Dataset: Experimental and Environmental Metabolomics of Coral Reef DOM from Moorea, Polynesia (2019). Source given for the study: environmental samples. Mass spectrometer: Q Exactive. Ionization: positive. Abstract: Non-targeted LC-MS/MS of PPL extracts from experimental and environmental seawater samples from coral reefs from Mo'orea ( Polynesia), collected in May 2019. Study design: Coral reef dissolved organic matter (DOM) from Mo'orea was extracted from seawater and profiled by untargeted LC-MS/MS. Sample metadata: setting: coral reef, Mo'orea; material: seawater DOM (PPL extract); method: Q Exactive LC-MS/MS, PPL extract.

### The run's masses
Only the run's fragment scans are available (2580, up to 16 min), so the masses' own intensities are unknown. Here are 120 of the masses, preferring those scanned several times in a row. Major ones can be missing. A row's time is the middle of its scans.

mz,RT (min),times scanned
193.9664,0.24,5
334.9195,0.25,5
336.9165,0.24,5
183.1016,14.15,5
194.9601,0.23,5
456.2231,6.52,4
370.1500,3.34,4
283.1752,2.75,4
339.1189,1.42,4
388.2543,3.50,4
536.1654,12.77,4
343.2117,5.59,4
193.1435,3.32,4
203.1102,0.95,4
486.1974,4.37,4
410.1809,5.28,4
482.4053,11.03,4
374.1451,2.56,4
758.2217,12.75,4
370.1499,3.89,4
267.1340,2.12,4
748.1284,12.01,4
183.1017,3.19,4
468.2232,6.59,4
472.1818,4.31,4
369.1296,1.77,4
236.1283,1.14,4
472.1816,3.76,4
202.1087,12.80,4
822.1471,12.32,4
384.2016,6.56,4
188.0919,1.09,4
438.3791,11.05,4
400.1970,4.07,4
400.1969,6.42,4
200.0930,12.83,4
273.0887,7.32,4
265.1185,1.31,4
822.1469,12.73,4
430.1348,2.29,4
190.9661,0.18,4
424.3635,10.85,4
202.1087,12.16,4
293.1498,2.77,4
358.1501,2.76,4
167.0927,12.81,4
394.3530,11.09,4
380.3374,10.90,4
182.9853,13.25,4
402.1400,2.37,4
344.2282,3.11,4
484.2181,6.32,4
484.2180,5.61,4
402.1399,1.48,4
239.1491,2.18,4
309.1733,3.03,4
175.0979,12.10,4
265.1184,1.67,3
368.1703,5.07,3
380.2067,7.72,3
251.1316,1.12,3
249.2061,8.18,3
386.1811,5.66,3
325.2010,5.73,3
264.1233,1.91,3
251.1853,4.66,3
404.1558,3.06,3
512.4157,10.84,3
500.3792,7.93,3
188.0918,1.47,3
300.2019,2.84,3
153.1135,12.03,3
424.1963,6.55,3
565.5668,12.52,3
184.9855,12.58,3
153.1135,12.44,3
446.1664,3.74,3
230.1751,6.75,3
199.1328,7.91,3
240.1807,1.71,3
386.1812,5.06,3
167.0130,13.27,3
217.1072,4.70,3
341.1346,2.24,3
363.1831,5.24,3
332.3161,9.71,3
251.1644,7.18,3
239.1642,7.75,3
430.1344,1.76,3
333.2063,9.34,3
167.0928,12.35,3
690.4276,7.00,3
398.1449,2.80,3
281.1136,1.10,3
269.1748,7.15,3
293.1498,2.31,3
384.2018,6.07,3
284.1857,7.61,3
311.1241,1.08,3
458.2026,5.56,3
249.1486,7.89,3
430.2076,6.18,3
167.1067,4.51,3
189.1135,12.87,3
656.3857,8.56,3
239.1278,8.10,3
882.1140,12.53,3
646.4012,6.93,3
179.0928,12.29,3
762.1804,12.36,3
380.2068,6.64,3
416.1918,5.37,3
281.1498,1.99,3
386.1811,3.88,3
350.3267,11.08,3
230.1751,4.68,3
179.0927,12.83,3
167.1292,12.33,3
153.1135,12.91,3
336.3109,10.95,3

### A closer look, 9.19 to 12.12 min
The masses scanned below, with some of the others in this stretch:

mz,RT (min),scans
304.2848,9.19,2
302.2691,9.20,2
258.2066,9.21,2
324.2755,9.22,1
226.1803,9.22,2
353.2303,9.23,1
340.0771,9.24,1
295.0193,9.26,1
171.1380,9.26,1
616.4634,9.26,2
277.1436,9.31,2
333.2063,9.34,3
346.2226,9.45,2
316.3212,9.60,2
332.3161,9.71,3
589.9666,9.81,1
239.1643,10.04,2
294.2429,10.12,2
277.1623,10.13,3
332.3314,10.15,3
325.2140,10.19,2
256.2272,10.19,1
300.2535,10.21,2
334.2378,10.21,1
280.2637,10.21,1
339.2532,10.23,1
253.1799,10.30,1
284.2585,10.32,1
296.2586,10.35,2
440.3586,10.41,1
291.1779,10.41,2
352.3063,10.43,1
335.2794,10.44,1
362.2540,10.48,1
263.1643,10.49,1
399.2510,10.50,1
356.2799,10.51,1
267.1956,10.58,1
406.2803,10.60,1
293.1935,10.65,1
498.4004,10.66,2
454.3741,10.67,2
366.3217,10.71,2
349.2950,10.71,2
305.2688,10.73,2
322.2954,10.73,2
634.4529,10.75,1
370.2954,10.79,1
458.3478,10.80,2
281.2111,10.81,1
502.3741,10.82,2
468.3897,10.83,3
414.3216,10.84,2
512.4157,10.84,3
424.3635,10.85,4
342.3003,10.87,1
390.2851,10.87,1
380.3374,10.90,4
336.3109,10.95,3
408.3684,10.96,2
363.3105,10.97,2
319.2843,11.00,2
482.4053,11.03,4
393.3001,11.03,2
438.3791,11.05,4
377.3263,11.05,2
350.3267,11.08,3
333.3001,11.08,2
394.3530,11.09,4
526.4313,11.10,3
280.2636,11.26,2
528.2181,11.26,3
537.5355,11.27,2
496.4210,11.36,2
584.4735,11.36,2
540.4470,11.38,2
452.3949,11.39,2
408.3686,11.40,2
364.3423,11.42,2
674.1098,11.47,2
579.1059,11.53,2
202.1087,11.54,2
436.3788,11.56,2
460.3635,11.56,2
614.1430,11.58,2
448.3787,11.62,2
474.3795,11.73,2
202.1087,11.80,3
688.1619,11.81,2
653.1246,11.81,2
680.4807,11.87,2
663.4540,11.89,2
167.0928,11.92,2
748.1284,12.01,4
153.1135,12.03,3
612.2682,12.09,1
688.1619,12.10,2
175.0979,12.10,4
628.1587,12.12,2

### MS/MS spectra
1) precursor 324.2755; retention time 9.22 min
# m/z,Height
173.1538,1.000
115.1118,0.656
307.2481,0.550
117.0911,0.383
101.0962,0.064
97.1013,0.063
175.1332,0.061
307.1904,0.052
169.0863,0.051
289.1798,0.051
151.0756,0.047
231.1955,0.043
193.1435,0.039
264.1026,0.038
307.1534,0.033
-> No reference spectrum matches. No confident formula. Neutral losses: NH3 to 307.2481. Small ions: 117.0911 C6H13O2+, 115.1118 C7H15O+, 101.0962 C6H13O+, 97.1013 C7H13+.

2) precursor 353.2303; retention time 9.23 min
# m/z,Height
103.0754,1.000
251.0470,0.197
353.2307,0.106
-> Ion C18H34NaO5+, likely [M+Na]+ of C18H34O5; structure open. A better scan would help confirm this. Estimated probability 0.71.
Fragment ions:
- m/z 103.0754 C5H11O2+
- m/z 353.2307 precursor

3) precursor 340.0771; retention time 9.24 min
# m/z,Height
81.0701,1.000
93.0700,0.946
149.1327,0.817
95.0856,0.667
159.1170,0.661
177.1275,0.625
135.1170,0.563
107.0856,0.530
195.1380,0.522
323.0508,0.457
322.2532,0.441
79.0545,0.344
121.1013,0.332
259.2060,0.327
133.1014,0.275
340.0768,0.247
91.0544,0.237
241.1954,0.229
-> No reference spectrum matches. Formula candidates: C16H19ClNO3S+, score 0.34. Neutral losses: NH3 to 323.0508. Small ions: 135.1170 C10H15+, 133.1014 C10H13+, 121.1013 C9H13+, 107.0856 C8H11+, 95.0856 C7H11+, 93.0700 C7H9+, 91.0544 C7H7+, 81.0701 C6H9+, 79.0545 C6H7+. Possible markers: 91.0544 (benzyl or tropylium).

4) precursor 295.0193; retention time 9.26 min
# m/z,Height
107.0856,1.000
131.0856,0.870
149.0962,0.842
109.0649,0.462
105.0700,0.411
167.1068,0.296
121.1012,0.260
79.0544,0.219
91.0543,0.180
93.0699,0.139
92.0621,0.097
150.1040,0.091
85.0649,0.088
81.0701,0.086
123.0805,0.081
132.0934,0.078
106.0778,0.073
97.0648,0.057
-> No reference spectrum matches. No confident formula. Small ions: 93.0699 C7H9+, 91.0543 C7H7+, 85.0649 C5H9O+, 81.0701 C6H9+, 79.0544 C6H7+. Possible markers: 91.0543 (benzyl or tropylium).

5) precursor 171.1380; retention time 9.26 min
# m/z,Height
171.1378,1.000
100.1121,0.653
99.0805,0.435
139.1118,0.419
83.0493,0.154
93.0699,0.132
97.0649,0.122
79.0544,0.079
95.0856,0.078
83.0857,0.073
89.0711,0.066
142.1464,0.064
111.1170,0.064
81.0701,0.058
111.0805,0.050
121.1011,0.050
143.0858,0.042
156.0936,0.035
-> Ion C10H19O2+, likely [M+H]+ of C10H18O2; structure open. Estimated probability 0.96.
Fragment ions:
- m/z 79.0544 C6H7+
- m/z 81.0701 C6H9+
- m/z 83.0493 C5H7O+
- m/z 83.0857 C6H11+
- m/z 93.0699 C7H9+
- m/z 95.0856 C7H11+
- m/z 97.0649 C6H9O+
- m/z 99.0805 C6H11O+
- m/z 111.0805 C7H11O+
- m/z 111.1170 C8H15+
- m/z 121.1011 C9H13+
- m/z 139.1118 C9H15O+
- m/z 171.1378 precursor

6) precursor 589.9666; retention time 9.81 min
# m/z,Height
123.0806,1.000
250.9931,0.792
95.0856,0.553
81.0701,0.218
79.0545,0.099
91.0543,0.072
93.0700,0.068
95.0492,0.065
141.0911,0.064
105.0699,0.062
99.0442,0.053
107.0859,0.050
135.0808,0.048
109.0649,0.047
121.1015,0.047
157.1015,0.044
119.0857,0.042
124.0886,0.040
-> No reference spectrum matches. No confident formula. Small ions: 141.0911 C8H13O2+, 123.0806 C8H11O+, 105.0699 C8H9+, 99.0442 C5H7O2+, 95.0856 C7H11+, 95.0492 C6H7O+, 93.0700 C7H9+, 91.0543 C7H7+, 81.0701 C6H9+, 79.0545 C6H7+.

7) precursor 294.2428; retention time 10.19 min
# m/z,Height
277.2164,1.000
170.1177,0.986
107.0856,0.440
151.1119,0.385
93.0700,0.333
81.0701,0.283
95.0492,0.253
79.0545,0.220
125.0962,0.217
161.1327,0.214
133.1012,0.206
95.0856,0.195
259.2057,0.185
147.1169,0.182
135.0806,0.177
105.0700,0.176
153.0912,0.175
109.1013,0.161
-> Composition C18H32NO2+; not identified further. Estimated probability 0.98.
Fragment ions:
- m/z 79.0545 C6H7+
- m/z 81.0701 C6H9+
- m/z 93.0700 C7H9+
- m/z 95.0492 C6H7O+
- m/z 95.0856 C7H11+
- m/z 105.0700 C8H9+
- m/z 107.0856 C8H11+
- m/z 109.1013 C8H13+
- m/z 125.0962 C8H13O+
- m/z 133.1012 C10H13+
- m/z 135.0806 C9H11O+
- m/z 147.1169 C11H15+
- m/z 151.1119 C10H15O+
- m/z 153.0912 C9H13O2+
- m/z 161.1327 C12H17+
- m/z 170.1177 C9H16NO2+
- m/z 259.2057 C18H27O+
- m/z 277.2164 C18H29O2+

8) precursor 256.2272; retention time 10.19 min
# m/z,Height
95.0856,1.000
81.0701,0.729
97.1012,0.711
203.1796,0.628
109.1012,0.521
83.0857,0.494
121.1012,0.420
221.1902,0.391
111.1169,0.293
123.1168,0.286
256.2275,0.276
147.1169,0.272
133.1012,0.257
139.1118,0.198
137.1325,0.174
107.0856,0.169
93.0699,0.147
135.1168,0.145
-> Composition C15H30NO2+; not identified further. Estimated probability 0.99.
Fragment ions:
- m/z 81.0701 C6H9+
- m/z 83.0857 C6H11+
- m/z 93.0699 C7H9+
- m/z 95.0856 C7H11+
- m/z 97.1012 C7H13+
- m/z 107.0856 C8H11+
- m/z 109.1012 C8H13+
- m/z 111.1169 C8H15+
- m/z 121.1012 C9H13+
- m/z 123.1168 C9H15+
- m/z 133.1012 C10H13+
- m/z 135.1168 C10H15+
- m/z 137.1325 C10H17+
- m/z 139.1118 C9H15O+
- m/z 203.1796 C15H23+
- m/z 221.1902 C15H25O+
- m/z 256.2275 precursor

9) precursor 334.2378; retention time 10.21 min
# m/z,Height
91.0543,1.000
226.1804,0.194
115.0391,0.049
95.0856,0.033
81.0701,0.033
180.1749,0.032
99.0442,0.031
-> Ion C20H32NO3+, likely [M+H]+ of C20H31NO3; structure open. Estimated probability 0.83.
Candidates for C20H31NO3 [M+H]+, with the chance of each:
- O=C(O)CCCCCCCCCCCC(=O)NCc1ccccc1 (in silico), p=0.12
- other, p=0.88
Fragment ions:
- m/z 91.0543 C7H7+
- m/z 115.0391 C5H7O3+
- m/z 226.1804 C13H24NO2+

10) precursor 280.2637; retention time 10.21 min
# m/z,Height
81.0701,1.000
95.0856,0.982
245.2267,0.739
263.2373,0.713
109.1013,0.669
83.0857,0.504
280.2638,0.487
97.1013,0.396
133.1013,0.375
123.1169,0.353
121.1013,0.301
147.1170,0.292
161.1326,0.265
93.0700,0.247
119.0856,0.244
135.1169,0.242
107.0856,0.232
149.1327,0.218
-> Composition C18H34NO+; not identified further. Estimated probability 0.99.
Fragment ions:
- m/z 81.0701 C6H9+
- m/z 83.0857 C6H11+
- m/z 93.0700 C7H9+
- m/z 95.0856 C7H11+
- m/z 97.1013 C7H13+
- m/z 107.0856 C8H11+
- m/z 109.1013 C8H13+
- m/z 119.0856 C9H11+
- m/z 121.1013 C9H13+
- m/z 123.1169 C9H15+
- m/z 133.1013 C10H13+
- m/z 135.1169 C10H15+
- m/z 147.1170 C11H15+
- m/z 149.1327 C11H17+
- m/z 245.2267 C18H29+
- m/z 263.2373 C18H31O+
- m/z 280.2638 precursor

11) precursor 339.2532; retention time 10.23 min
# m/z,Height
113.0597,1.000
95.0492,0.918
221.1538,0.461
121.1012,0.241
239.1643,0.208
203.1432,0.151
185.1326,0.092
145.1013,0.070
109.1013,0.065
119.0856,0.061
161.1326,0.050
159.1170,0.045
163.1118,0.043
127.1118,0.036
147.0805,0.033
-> Ion C20H35O4+, likely [M+H]+ of C20H34O4; structure open. Estimated probability 0.88.
Fragment ions:
- m/z 95.0492 C6H7O+
- m/z 109.1013 C8H13+
- m/z 113.0597 C6H9O2+
- m/z 119.0856 C9H11+
- m/z 121.1012 C9H13+
- m/z 145.1013 C11H13+
- m/z 159.1170 C12H15+
- m/z 161.1326 C12H17+
- m/z 163.1118 C11H15O+
- m/z 185.1326 C14H17+
- m/z 221.1538 C14H21O2+
- m/z 239.1643 C14H23O3+

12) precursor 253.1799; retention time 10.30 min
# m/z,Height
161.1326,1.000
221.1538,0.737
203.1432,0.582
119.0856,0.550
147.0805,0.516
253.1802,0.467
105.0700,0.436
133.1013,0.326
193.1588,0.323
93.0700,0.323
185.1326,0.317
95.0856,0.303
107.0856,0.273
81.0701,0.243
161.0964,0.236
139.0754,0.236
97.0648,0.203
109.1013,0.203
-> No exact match. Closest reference: Terrecyclic Acid, C=C1C(=O)CC2C3CCC(C(=O)O)C12CC3(C)C ([M+H]+ 249.1485), shifted by +4.0313 (+H4). So [M+H]+ of C15H24O3. The formula is firmer than the structure.
Fragment ions:
- m/z 93.0700 C7H9+
- m/z 95.0856 C7H11+
- m/z 105.0700 C8H9+
- m/z 107.0856 C8H11+
- m/z 109.1013 C8H13+
- m/z 119.0856 C9H11+
- m/z 133.1013 C10H13+
- m/z 161.1326 C12H17+
- m/z 185.1326 C14H17+
- m/z 193.1588 C13H21O+
- m/z 203.1432 C14H19O+
- m/z 221.1538 C14H21O2+
- m/z 253.1802 precursor

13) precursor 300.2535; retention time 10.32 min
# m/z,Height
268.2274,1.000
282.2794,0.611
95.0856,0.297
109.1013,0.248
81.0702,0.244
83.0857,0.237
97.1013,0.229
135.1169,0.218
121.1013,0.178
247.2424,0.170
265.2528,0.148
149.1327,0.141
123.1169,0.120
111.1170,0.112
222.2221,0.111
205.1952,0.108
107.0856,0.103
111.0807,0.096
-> Composition C17H34NO3+; not identified further. Estimated probability 1.00.
Fragment ions:
- m/z 81.0702 C6H9+
- m/z 83.0857 C6H11+
- m/z 95.0856 C7H11+
- m/z 97.1013 C7H13+
- m/z 107.0856 C8H11+
- m/z 109.1013 C8H13+
- m/z 111.0807 C7H11O+
- m/z 111.1170 C8H15+
- m/z 121.1013 C9H13+
- m/z 123.1169 C9H15+
- m/z 135.1169 C10H15+
- m/z 149.1327 C11H17+
- m/z 205.1952 C15H25+
- m/z 222.2221 C15H28N+
- m/z 268.2274 C16H30NO2+

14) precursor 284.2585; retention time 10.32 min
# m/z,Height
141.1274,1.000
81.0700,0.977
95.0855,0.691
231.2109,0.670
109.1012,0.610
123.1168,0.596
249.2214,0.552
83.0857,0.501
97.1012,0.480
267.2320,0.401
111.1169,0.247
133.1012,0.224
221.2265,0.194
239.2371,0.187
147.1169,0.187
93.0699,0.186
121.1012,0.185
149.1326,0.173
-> Composition C17H34NO2+; not identified further. Estimated probability 1.00.
Fragment ions:
- m/z 81.0700 C6H9+
- m/z 83.0857 C6H11+
- m/z 93.0699 C7H9+
- m/z 95.0855 C7H11+
- m/z 97.1012 C7H13+
- m/z 109.1012 C8H13+
- m/z 111.1169 C8H15+
- m/z 121.1012 C9H13+
- m/z 123.1168 C9H15+
- m/z 133.1012 C10H13+
- m/z 141.1274 C9H17O+
- m/z 147.1169 C11H15+
- m/z 149.1326 C11H17+
- m/z 221.2265 C16H29+
- m/z 231.2109 C17H27+
- m/z 239.2371 C16H31O+
- m/z 249.2214 C17H29O+
- m/z 267.2320 C17H31O2+

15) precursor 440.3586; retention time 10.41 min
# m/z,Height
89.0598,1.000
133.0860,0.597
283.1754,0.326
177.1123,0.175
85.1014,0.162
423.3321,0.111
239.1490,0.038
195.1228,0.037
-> Ion C22H50NO7+, likely [M+NH4]+ of C22H46O7; structure open. Estimated probability 0.99. Likely class: Organooxygen compounds.
Candidates for C22H46O7 [M+NH4]+, with the chance of each:
- CCCCCCCCCCOCCOCCOCCOCCOCCOCCO, p=0.45
- CC(C)CCCCCCCOCCOCCOCCOCCOCCOCCO, p=0.06
- other, p=0.49
Fragment ions:
- m/z 85.1014 C6H13+
- m/z 89.0598 C4H9O2+
- m/z 133.0860 C6H13O3+
- m/z 177.1123 C8H17O4+
- m/z 283.1754 C12H27O7+
- m/z 423.3321 C22H47O7+

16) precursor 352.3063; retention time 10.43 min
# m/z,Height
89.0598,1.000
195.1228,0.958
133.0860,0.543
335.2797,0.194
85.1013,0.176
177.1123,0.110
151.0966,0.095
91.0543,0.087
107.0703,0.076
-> Ion C18H42NO5+, likely [M+NH4]+ of C18H38O5; structure open. Estimated probability 0.98. Likely class: Organooxygen compounds.
Candidates for C18H38O5 [M+NH4]+, with the chance of each:
- 2-[2-[2-(2-decoxyethoxy)ethoxy]ethoxy]ethanol, CCCCCCCCCCOCCOCCOCCOCCO, p=0.37
- 2-[2-[2-[2-(8-methylnonoxy)ethoxy]ethoxy]ethoxy]ethanol, CC(C)CCCCCCCOCCOCCOCCOCCO, p=0.05
- other, p=0.58
Fragment ions:
- m/z 85.1013 C6H13+
- m/z 91.0543 C7H7+
- m/z 107.0703 C4H11O3+
- m/z 151.0966 C6H15O4+
- m/z 195.1228 C8H19O5+
- m/z 335.2797 C18H39O5+

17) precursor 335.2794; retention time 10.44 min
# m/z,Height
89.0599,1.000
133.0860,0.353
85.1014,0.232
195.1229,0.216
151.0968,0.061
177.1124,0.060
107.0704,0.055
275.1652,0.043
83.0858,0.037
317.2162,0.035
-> Appears at about the same time as scan 16, and together they fit one molecule, C18H38O5, as [M+NH4]+ there and [M+H]+ here. So this ion is probably C18H39O5+.
Fragment ions:
- m/z 85.1014 C6H13+
- m/z 107.0704 C4H11O3+
- m/z 151.0968 C6H15O4+
- m/z 195.1229 C8H19O5+

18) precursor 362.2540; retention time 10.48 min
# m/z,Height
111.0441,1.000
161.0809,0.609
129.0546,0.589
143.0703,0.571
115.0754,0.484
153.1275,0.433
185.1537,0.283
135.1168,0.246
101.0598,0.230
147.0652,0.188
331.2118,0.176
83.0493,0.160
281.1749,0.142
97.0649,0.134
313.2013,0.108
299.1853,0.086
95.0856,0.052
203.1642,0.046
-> Composition C18H36NO6+; not identified further. Estimated probability 1.00. Likely class: Fatty Acyls.
Fragment ions:
- m/z 83.0493 C5H7O+
- m/z 95.0856 C7H11+
- m/z 97.0649 C6H9O+
- m/z 101.0598 C5H9O2+
- m/z 111.0441 C6H7O2+
- m/z 115.0754 C6H11O2+
- m/z 129.0546 C6H9O3+
- m/z 135.1168 C10H15+
- m/z 143.0703 C7H11O3+
- m/z 147.0652 C6H11O4+
- m/z 153.1275 C10H17O+
- m/z 161.0809 C7H13O4+
- m/z 185.1537 C11H21O2+
- m/z 203.1642 C11H23O3+
- m/z 281.1749 C16H25O4+
- m/z 299.1853 C16H27O5+
- m/z 313.2013 C17H29O5+
- m/z 331.2118 C17H31O6+

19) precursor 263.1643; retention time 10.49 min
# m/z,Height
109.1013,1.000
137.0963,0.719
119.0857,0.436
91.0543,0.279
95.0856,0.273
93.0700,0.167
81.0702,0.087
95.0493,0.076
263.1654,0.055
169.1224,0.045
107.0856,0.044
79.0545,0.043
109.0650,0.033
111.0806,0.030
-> Composition C16H23O3+; not identified further. Estimated probability 1.00.
Fragment ions:
- m/z 79.0545 C6H7+
- m/z 81.0702 C6H9+
- m/z 91.0543 C7H7+
- m/z 93.0700 C7H9+
- m/z 95.0493 C6H7O+
- m/z 95.0856 C7H11+
- m/z 107.0856 C8H11+
- m/z 109.1013 C8H13+
- m/z 119.0857 C9H11+
- m/z 137.0963 C9H13O+
- m/z 169.1224 C10H17O2+
- m/z 263.1654 precursor

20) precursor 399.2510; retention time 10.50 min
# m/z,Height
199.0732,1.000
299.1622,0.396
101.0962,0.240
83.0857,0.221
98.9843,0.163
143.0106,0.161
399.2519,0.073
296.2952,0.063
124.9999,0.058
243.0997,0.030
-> C18H39O7P, seen as [M+H]+. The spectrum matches Tri(butoxyethyl)phosphate, CCCCOCCOP(=O)(OCCOCCCC)OCCOCCCC (MSI level 2). Belongs to Organic phosphoric acids and derivatives.
Fragment ions:
- m/z 83.0857 C6H11+
- m/z 98.9843 H4O4P+
- m/z 101.0962 C6H13O+
- m/z 124.9999 C2H6O4P+
- m/z 143.0106 C2H8O5P+
- m/z 199.0732 C6H16O5P+
- m/z 243.0997 C8H20O6P+
- m/z 299.1622 C12H28O6P+
- m/z 399.2519 precursor

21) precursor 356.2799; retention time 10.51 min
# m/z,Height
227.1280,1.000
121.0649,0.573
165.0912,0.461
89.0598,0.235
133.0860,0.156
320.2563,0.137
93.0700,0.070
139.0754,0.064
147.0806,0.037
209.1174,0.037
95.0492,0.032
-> Ion C20H38NO4+, likely [M+NH4]+ of C20H34O4; structure open. Estimated probability 0.96. Likely class: Benzene and substituted derivatives.
Candidates for C20H34O4 [M+NH4]+, with the chance of each:
- CC(C)(C)CC(C)(C)c1ccc(OCCOCCOCCO)cc1, p=0.49
- other, p=0.51
Fragment ions:
- m/z 93.0700 C7H9+
- m/z 121.0649 C8H9O+
- m/z 139.0754 C8H11O2+
- m/z 165.0912 C10H13O2+
- m/z 227.1280 C12H19O4+

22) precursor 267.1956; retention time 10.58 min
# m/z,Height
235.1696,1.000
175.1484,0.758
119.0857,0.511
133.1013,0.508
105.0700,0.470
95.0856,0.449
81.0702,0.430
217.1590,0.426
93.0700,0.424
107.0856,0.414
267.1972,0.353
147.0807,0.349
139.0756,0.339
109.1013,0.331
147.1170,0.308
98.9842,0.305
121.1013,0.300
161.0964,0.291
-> Composition C16H27O3+; not identified further. Estimated probability 1.00.
Fragment ions:
- m/z 81.0702 C6H9+
- m/z 93.0700 C7H9+
- m/z 95.0856 C7H11+
- m/z 105.0700 C8H9+
- m/z 107.0856 C8H11+
- m/z 109.1013 C8H13+
- m/z 119.0857 C9H11+
- m/z 121.1013 C9H13+
- m/z 133.1013 C10H13+
- m/z 139.0756 C8H11O2+
- m/z 147.1170 C11H15+
- m/z 175.1484 C13H19+
- m/z 217.1590 C15H21O+
- m/z 235.1696 C15H23O2+
- m/z 267.1972 precursor

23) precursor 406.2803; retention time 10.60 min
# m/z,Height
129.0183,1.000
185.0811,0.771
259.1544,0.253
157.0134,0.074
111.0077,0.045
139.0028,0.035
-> Ion C20H40NO7+, likely [M+NH4]+ of C20H36O7; structure open. Estimated probability 0.99. Likely class: Carboxylic acids and derivatives.
Candidates for C20H36O7 [M+NH4]+, with the chance of each:
- CCCCCCOC(=O)C(O)(CC(=O)OCCCC)CC(=O)OCCCC, p=0.28
- CCCCCCOC(=O)CC(O)(CC(=O)OCCCC)C(=O)OCCCC (in silico), p=0.15
- tributyl 2-ethoxypropane-1,2,3-tricarboxylate, CCCCOC(=O)CC(CC(=O)OCCCC)(OCC)C(=O)OCCCC, p=0.04
- other, p=0.53
Fragment ions:
- m/z 111.0077 C5H3O3+
- m/z 129.0183 C5H5O4+
- m/z 157.0134 C6H5O5+
- m/z 185.0811 C9H13O4+
- m/z 259.1544 C13H23O5+

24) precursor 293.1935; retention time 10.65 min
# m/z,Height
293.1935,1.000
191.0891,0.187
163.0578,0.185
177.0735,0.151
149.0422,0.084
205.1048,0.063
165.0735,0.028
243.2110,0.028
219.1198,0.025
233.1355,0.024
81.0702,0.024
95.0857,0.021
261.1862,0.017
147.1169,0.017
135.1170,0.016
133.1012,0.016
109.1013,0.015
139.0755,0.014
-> Composition C18H29OS+; not identified further. Estimated probability 0.96.
Fragment ions:
- m/z 81.0702 C6H9+
- m/z 95.0857 C7H11+
- m/z 109.1013 C8H13+
- m/z 133.1012 C10H13+
- m/z 135.1170 C10H15+
- m/z 147.1169 C11H15+
- m/z 149.0422 C9H9S+
- m/z 163.0578 C10H11S+
- m/z 165.0735 C10H13S+
- m/z 177.0735 C11H13S+
- m/z 191.0891 C12H15S+
- m/z 205.1048 C13H17S+
- m/z 219.1198 C14H19S+
- m/z 233.1355 C15H21S+
- m/z 243.2110 C18H27+
- m/z 293.1935 precursor

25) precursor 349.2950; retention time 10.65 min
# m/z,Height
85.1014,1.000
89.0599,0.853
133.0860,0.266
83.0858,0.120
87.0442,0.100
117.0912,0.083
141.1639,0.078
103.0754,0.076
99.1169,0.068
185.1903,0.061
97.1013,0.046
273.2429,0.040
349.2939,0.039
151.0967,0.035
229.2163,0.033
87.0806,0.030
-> Composition C19H41O5+; not identified further. Estimated probability 1.00. Likely class: Organooxygen compounds.
Fragment ions:
- m/z 83.0858 C6H11+
- m/z 85.1014 C6H13+
- m/z 87.0442 C4H7O2+
- m/z 97.1013 C7H13+
- m/z 99.1169 C7H15+
- m/z 103.0754 C5H11O2+
- m/z 117.0912 C6H13O2+
- m/z 141.1639 C10H21+
- m/z 185.1903 C12H25O+
- m/z 273.2429 C16H33O3+
- m/z 349.2939 precursor

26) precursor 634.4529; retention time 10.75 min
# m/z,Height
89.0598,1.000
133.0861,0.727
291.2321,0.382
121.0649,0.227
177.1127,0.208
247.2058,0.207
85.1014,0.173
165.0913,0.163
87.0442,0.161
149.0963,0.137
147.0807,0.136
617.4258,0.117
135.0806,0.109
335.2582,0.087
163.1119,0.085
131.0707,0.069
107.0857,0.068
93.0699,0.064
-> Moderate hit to Nonoxynol-9, CCCCCCCCCc1ccc(OCCOCCOCCOCCOCCOCCOCCOCCOCCO)cc1; C33H60O10 as [M+NH4]+. The formula is firmer than the structure.
Fragment ions:
- m/z 85.1014 C6H13+
- m/z 87.0442 C4H7O2+
- m/z 89.0598 C4H9O2+
- m/z 93.0699 C7H9+
- m/z 121.0649 C8H9O+
- m/z 131.0707 C6H11O3+
- m/z 133.0861 C6H13O3+
- m/z 135.0806 C9H11O+
- m/z 147.0807 C10H11O+
- m/z 149.0963 C10H13O+
- m/z 163.1119 C11H15O+
- m/z 165.0913 C10H13O2+
- m/z 177.1127 C8H17O4+
- m/z 247.2058 C17H27O+
- m/z 291.2321 C19H31O2+
- m/z 335.2582 C21H35O3+
- m/z 617.4258 C33H61O10+

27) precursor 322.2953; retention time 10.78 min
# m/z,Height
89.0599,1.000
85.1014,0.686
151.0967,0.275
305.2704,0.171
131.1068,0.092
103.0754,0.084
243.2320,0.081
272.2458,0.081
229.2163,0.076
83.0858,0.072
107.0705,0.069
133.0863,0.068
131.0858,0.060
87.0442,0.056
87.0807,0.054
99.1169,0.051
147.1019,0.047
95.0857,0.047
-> Ion C17H40NO4+, likely [M+NH4]+ of C17H36O4; structure open. Estimated probability 0.94.
Candidates for C17H36O4 [M+NH4]+, with the chance of each:
- 2-[2-(2-undecoxyethoxy)ethoxy]ethanol, CCCCCCCCCCCOCCOCCOCCO, p=0.20
- other, p=0.80
Fragment ions:
- m/z 83.0858 C6H11+
- m/z 85.1014 C6H13+
- m/z 87.0442 C4H7O2+
- m/z 87.0807 C5H11O+
- m/z 95.0857 C7H11+
- m/z 99.1169 C7H15+
- m/z 103.0754 C5H11O2+
- m/z 107.0705 C4H11O3+
- m/z 131.1068 C7H15O2+
- m/z 147.1019 C7H15O3+
- m/z 151.0967 C6H15O4+
- m/z 229.2163 C14H29O2+
- m/z 243.2320 C15H31O2+

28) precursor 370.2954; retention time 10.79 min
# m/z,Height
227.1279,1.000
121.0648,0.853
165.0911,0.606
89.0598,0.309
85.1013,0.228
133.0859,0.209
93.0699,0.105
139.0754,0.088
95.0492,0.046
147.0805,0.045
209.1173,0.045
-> Ion C21H40NO4+, likely [M+NH4]+ of C21H36O4; structure open. Estimated probability 0.99. Likely class: Phenol ethers.
Candidates for C21H36O4 [M+NH4]+, with the chance of each:
- CCCCCCC(C)(C)c1ccc(OCCOCCOCCO)cc1, p=0.29
- other, p=0.71
Fragment ions:
- m/z 85.1013 C6H13+
- m/z 93.0699 C7H9+
- m/z 95.0492 C6H7O+
- m/z 121.0648 C8H9O+
- m/z 139.0754 C8H11O2+
- m/z 147.0805 C10H11O+
- m/z 165.0911 C10H13O2+
- m/z 227.1279 C12H19O4+

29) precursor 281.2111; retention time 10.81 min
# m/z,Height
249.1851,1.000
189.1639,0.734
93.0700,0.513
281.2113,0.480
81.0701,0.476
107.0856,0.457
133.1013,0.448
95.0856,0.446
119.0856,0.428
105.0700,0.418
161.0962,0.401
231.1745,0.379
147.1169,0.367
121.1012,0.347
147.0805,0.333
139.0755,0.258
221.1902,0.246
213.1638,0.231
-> Composition C17H29O3+; not identified further. Estimated probability 1.00.
Fragment ions:
- m/z 81.0701 C6H9+
- m/z 93.0700 C7H9+
- m/z 95.0856 C7H11+
- m/z 105.0700 C8H9+
- m/z 107.0856 C8H11+
- m/z 119.0856 C9H11+
- m/z 121.1012 C9H13+
- m/z 133.1013 C10H13+
- m/z 139.0755 C8H11O2+
- m/z 147.0805 C10H11O+
- m/z 147.1169 C11H15+
- m/z 189.1639 C14H21+
- m/z 213.1638 C16H21+
- m/z 221.1902 C15H25O+
- m/z 231.1745 C16H23O+
- m/z 249.1851 C16H25O2+
- m/z 281.2113 precursor

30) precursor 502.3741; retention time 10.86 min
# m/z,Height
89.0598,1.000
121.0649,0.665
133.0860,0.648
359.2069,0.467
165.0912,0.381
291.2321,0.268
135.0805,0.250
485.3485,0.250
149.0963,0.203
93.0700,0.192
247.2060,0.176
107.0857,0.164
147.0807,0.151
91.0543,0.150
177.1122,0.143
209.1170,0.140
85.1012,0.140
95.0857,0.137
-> Composition C27H52NO7+; not identified further. Estimated probability 1.00.
Fragment ions:
- m/z 85.1012 C6H13+
- m/z 91.0543 C7H7+
- m/z 93.0700 C7H9+
- m/z 95.0857 C7H11+
- m/z 107.0857 C8H11+
- m/z 121.0649 C8H9O+
- m/z 135.0805 C9H11O+
- m/z 147.0807 C10H11O+
- m/z 149.0963 C10H13O+
- m/z 165.0912 C10H13O2+
- m/z 209.1170 C12H17O3+
- m/z 247.2060 C17H27O+
- m/z 359.2069 C18H31O7+
- m/z 485.3485 C27H49O7+

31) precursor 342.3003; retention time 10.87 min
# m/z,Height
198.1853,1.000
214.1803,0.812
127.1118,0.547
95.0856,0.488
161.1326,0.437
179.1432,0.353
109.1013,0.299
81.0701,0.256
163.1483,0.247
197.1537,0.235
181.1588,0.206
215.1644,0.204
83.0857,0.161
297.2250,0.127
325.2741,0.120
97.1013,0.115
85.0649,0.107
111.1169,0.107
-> Composition C20H40NO3+; not identified further. Estimated probability 0.91.
Fragment ions:
- m/z 81.0701 C6H9+
- m/z 83.0857 C6H11+
- m/z 85.0649 C5H9O+
- m/z 95.0856 C7H11+
- m/z 97.1013 C7H13+
- m/z 109.1013 C8H13+
- m/z 111.1169 C8H15+
- m/z 127.1118 C8H15O+
- m/z 161.1326 C12H17+
- m/z 163.1483 C12H19+
- m/z 179.1432 C12H19O+
- m/z 181.1588 C12H21O+
- m/z 197.1537 C12H21O2+
- m/z 198.1853 C12H24NO+
- m/z 214.1803 C12H24NO2+
- m/z 215.1644 C12H23O3+
- m/z 325.2741 C20H37O3+

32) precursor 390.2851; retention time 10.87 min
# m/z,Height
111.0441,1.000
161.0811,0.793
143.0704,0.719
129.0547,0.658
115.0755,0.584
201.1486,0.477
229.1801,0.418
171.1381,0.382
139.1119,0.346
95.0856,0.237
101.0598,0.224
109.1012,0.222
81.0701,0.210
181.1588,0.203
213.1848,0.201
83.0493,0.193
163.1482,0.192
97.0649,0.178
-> Ion C20H40NO6+, likely [M+NH4]+ of C20H36O6; structure open. Estimated probability 0.96. Likely class: Fatty Acyls.
Fragment ions:
- m/z 81.0701 C6H9+
- m/z 83.0493 C5H7O+
- m/z 95.0856 C7H11+
- m/z 97.0649 C6H9O+
- m/z 101.0598 C5H9O2+
- m/z 109.1012 C8H13+
- m/z 111.0441 C6H7O2+
- m/z 115.0755 C6H11O2+
- m/z 129.0547 C6H9O3+
- m/z 139.1119 C9H15O+
- m/z 143.0704 C7H11O3+
- m/z 161.0811 C7H13O4+
- m/z 163.1482 C12H19+
- m/z 171.1381 C10H19O2+
- m/z 181.1588 C12H21O+
- m/z 201.1486 C11H21O3+
- m/z 213.1848 C13H25O2+
- m/z 229.1801 C13H25O3+

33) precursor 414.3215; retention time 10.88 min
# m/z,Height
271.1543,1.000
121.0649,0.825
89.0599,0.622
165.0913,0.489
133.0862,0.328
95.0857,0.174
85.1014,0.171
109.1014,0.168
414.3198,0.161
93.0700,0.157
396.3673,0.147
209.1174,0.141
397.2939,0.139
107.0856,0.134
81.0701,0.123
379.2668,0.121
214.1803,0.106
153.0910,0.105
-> Composition C23H44NO5+; not identified further. Estimated probability 1.00.
Fragment ions:
- m/z 81.0701 C6H9+
- m/z 85.1014 C6H13+
- m/z 93.0700 C7H9+
- m/z 95.0857 C7H11+
- m/z 107.0856 C8H11+
- m/z 109.1014 C8H13+
- m/z 121.0649 C8H9O+
- m/z 153.0910 C9H13O2+
- m/z 165.0913 C10H13O2+
- m/z 209.1174 C12H17O3+
- m/z 214.1803 C12H24NO2+
- m/z 271.1543 C14H23O5+
- m/z 397.2939 C23H41O5+
- m/z 414.3198 precursor

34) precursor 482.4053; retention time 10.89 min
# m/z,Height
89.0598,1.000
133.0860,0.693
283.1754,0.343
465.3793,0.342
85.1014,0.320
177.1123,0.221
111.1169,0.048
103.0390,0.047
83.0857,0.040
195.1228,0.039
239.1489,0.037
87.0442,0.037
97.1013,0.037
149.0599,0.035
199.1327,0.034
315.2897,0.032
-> Ion C25H56NO7+, likely [M+NH4]+ of C25H52O7; structure open. Estimated probability 0.98.
Fragment ions:
- m/z 85.1014 C6H13+
- m/z 103.0390 C4H7O3+
- m/z 111.1169 C8H15+
- m/z 283.1754 C12H27O7+
- m/z 465.3793 C25H53O7+

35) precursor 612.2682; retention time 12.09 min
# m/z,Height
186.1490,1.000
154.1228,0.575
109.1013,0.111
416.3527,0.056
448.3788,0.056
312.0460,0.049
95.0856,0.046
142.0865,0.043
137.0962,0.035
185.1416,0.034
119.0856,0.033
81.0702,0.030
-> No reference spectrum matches. No confident formula. Small ions: 154.1228 C9H16NO+, 109.1013 C8H13+.

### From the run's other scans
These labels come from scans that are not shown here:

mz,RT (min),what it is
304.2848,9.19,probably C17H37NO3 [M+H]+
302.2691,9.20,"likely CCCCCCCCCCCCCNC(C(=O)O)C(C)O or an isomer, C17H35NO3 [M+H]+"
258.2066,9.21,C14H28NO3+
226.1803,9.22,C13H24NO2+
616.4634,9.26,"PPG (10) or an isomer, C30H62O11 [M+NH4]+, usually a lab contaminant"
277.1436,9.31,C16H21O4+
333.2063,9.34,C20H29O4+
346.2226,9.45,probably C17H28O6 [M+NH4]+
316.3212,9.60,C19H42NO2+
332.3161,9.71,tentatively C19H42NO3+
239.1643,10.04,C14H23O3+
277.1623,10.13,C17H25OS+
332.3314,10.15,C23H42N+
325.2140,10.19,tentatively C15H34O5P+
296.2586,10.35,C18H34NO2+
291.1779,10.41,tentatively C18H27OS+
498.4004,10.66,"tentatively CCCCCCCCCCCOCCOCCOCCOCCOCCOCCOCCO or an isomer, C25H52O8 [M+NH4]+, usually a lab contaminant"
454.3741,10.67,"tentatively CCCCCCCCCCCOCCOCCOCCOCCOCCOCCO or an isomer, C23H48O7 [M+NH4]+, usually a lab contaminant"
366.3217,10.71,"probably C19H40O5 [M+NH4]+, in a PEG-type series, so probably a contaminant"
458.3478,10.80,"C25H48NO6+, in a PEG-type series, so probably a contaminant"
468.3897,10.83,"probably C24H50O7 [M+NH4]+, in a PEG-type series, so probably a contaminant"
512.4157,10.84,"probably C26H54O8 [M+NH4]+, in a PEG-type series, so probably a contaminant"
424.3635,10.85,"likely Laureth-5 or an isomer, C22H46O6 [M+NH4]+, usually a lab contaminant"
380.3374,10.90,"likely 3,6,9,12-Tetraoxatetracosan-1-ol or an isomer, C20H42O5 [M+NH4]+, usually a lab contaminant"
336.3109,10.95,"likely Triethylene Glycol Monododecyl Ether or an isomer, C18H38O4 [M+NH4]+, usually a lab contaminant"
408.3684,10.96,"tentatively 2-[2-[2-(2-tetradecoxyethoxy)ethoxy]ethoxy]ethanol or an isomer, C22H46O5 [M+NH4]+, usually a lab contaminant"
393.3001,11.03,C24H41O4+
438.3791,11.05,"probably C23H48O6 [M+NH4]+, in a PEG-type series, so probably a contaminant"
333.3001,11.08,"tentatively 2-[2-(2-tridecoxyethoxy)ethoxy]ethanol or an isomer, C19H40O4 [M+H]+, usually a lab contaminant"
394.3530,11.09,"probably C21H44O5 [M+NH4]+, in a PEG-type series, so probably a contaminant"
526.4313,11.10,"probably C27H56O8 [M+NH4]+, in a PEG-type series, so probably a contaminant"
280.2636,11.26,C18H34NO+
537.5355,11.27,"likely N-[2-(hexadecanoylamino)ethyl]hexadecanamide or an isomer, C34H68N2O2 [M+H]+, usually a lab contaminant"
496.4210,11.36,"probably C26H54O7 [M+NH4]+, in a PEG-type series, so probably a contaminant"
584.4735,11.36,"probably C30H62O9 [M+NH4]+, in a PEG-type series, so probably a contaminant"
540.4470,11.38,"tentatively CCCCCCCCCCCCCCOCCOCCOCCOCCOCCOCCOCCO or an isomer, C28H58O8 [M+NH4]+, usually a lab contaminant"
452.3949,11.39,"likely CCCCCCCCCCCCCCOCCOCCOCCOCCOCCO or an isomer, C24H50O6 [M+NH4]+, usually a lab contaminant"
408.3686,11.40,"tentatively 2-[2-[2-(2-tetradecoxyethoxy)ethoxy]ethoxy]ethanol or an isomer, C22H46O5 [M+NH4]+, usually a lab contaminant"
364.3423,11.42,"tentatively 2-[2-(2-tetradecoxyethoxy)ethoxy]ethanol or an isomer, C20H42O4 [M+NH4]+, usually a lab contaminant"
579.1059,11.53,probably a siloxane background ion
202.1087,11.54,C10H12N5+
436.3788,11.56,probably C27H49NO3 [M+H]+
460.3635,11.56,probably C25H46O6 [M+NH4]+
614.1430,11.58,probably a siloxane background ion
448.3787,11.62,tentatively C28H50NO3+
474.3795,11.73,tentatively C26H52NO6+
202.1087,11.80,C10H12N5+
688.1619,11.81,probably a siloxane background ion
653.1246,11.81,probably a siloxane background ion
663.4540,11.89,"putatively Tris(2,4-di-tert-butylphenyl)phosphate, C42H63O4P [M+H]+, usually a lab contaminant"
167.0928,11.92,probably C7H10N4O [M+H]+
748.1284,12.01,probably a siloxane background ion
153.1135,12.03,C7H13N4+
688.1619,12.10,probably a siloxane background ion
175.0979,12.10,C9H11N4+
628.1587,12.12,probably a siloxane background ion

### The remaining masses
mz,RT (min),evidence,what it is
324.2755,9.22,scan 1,unknown
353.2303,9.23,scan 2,probably C18H34O5 [M+Na]+
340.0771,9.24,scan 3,unknown
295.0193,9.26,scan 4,unknown
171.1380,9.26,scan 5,probably C10H18O2 [M+H]+
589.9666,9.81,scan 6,unknown
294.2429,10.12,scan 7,C18H32NO2+
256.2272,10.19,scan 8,C15H30NO2+
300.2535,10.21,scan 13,C17H34NO3+
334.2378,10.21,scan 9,probably C20H31NO3 [M+H]+
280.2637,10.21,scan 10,C18H34NO+
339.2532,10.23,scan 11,probably C20H34O4 [M+H]+
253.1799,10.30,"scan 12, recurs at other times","probably C15H24O3 [M+H]+ (perhaps background, or a peak's tail)"
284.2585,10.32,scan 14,C17H34NO2+
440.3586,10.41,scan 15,"probably C22H46O7 [M+NH4]+, in a PEG-type series, so probably a contaminant"
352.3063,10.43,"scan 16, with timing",probably [M+NH4]+ of the molecule that gives 335.2794 (C18H38O5)
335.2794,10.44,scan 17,probably C18H38O5 [M+H]+
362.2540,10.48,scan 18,C18H36NO6+
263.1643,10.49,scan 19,C16H23O3+
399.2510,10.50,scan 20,"putatively Tri(butoxyethyl)phosphate, C18H39O7P [M+H]+, usually a lab contaminant"
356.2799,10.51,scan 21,"probably C20H34O4 [M+NH4]+, in a PEG-type series, so probably a contaminant"
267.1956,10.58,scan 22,C16H27O3+
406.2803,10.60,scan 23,probably C20H36O7 [M+NH4]+
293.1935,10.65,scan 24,C18H29OS+
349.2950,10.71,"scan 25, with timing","probably [M+H]+ of the molecule that gives 366.3217 (C19H40O5), in a PEG-type series, so probably a contaminant"
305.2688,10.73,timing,"probably [M+H]+ of the molecule that gives 322.2954 (C17H36O4), in a PEG-type series, so probably a contaminant"
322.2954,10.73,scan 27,"probably C17H36O4 [M+NH4]+, in a PEG-type series, so probably a contaminant"
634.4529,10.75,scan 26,"tentatively Nonoxynol-9 or an isomer, C33H60O10 [M+NH4]+, usually a lab contaminant"
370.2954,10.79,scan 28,"probably C21H36O4 [M+NH4]+, in a PEG-type series, so probably a contaminant"
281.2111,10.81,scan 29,C17H29O3+
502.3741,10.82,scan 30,"C27H52NO7+, in a PEG-type series, so probably a contaminant"
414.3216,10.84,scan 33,"C23H44NO5+, in a PEG-type series, so probably a contaminant"
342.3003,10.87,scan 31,C20H40NO3+
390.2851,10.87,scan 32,probably C20H36O6 [M+NH4]+
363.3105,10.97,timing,"probably [M+H]+ of the molecule that gives 380.3374 (likely 3,6,9,12-Tetraoxatetracosan-1-ol or an isomer), usually a lab contaminant"
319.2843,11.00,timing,"probably [M+H]+ of the molecule that gives 336.3109 (likely Triethylene Glycol Monododecyl Ether or an isomer), usually a lab contaminant"
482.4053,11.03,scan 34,"probably C25H52O7 [M+NH4]+, in a PEG-type series, so probably a contaminant"
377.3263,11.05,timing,"probably [M+H]+ of the molecule that gives 394.3530 (C21H44O5), in a PEG-type series, so probably a contaminant"
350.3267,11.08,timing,"probably [M+NH4]+ of the molecule that gives 333.3001 (tentatively 2-[2-(2-tridecoxyethoxy)ethoxy]ethanol or an isomer), usually a lab contaminant"
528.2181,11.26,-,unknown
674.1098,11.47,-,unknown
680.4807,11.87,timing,"probably [M+NH4]+ of the molecule that gives 663.4540 (putatively Tris(2,4-di-tert-butylphenyl)phosphate), usually a lab contaminant"
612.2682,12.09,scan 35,unknown

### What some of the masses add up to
- At 10.44 min, 2 masses probably come from one molecule, C18H38O5: 335.2794 [M+H]+ and 352.3063 [M+NH4]+.
- At 10.71 min, 2 masses probably come from one molecule, C19H40O5, in a PEG-type series, so probably a contaminant: 366.3217 [M+NH4]+ and 349.2950 [M+H]+.
- At 10.73 min, 2 masses probably come from one molecule, C17H36O4, in a PEG-type series, so probably a contaminant: 322.2954 [M+NH4]+ and 305.2688 [M+H]+.
- At 10.90 min, 2 masses probably come from one molecule, likely 3,6,9,12-Tetraoxatetracosan-1-ol or an isomer (C20H42O5), usually a lab contaminant: 380.3374 [M+NH4]+ and 363.3105 [M+H]+.
- At 10.95 min, 2 masses probably come from one molecule, likely Triethylene Glycol Monododecyl Ether or an isomer (C18H38O4), usually a lab contaminant: 336.3109 [M+NH4]+ and 319.2843 [M+H]+.
- At 11.08 min, 2 masses probably come from one molecule, tentatively 2-[2-(2-tridecoxyethoxy)ethoxy]ethanol or an isomer (C19H40O4), usually a lab contaminant: 333.3001 [M+H]+ and 350.3267 [M+NH4]+.
- At 11.09 min, 2 masses probably come from one molecule, C21H44O5, in a PEG-type series, so probably a contaminant: 394.3530 [M+NH4]+ and 377.3263 [M+H]+.
- At 11.89 min, 2 masses probably come from one molecule, putatively Tris(2,4-di-tert-butylphenyl)phosphate (C42H63O4P), usually a lab contaminant: 663.4540 [M+H]+ and 680.4807 [M+NH4]+.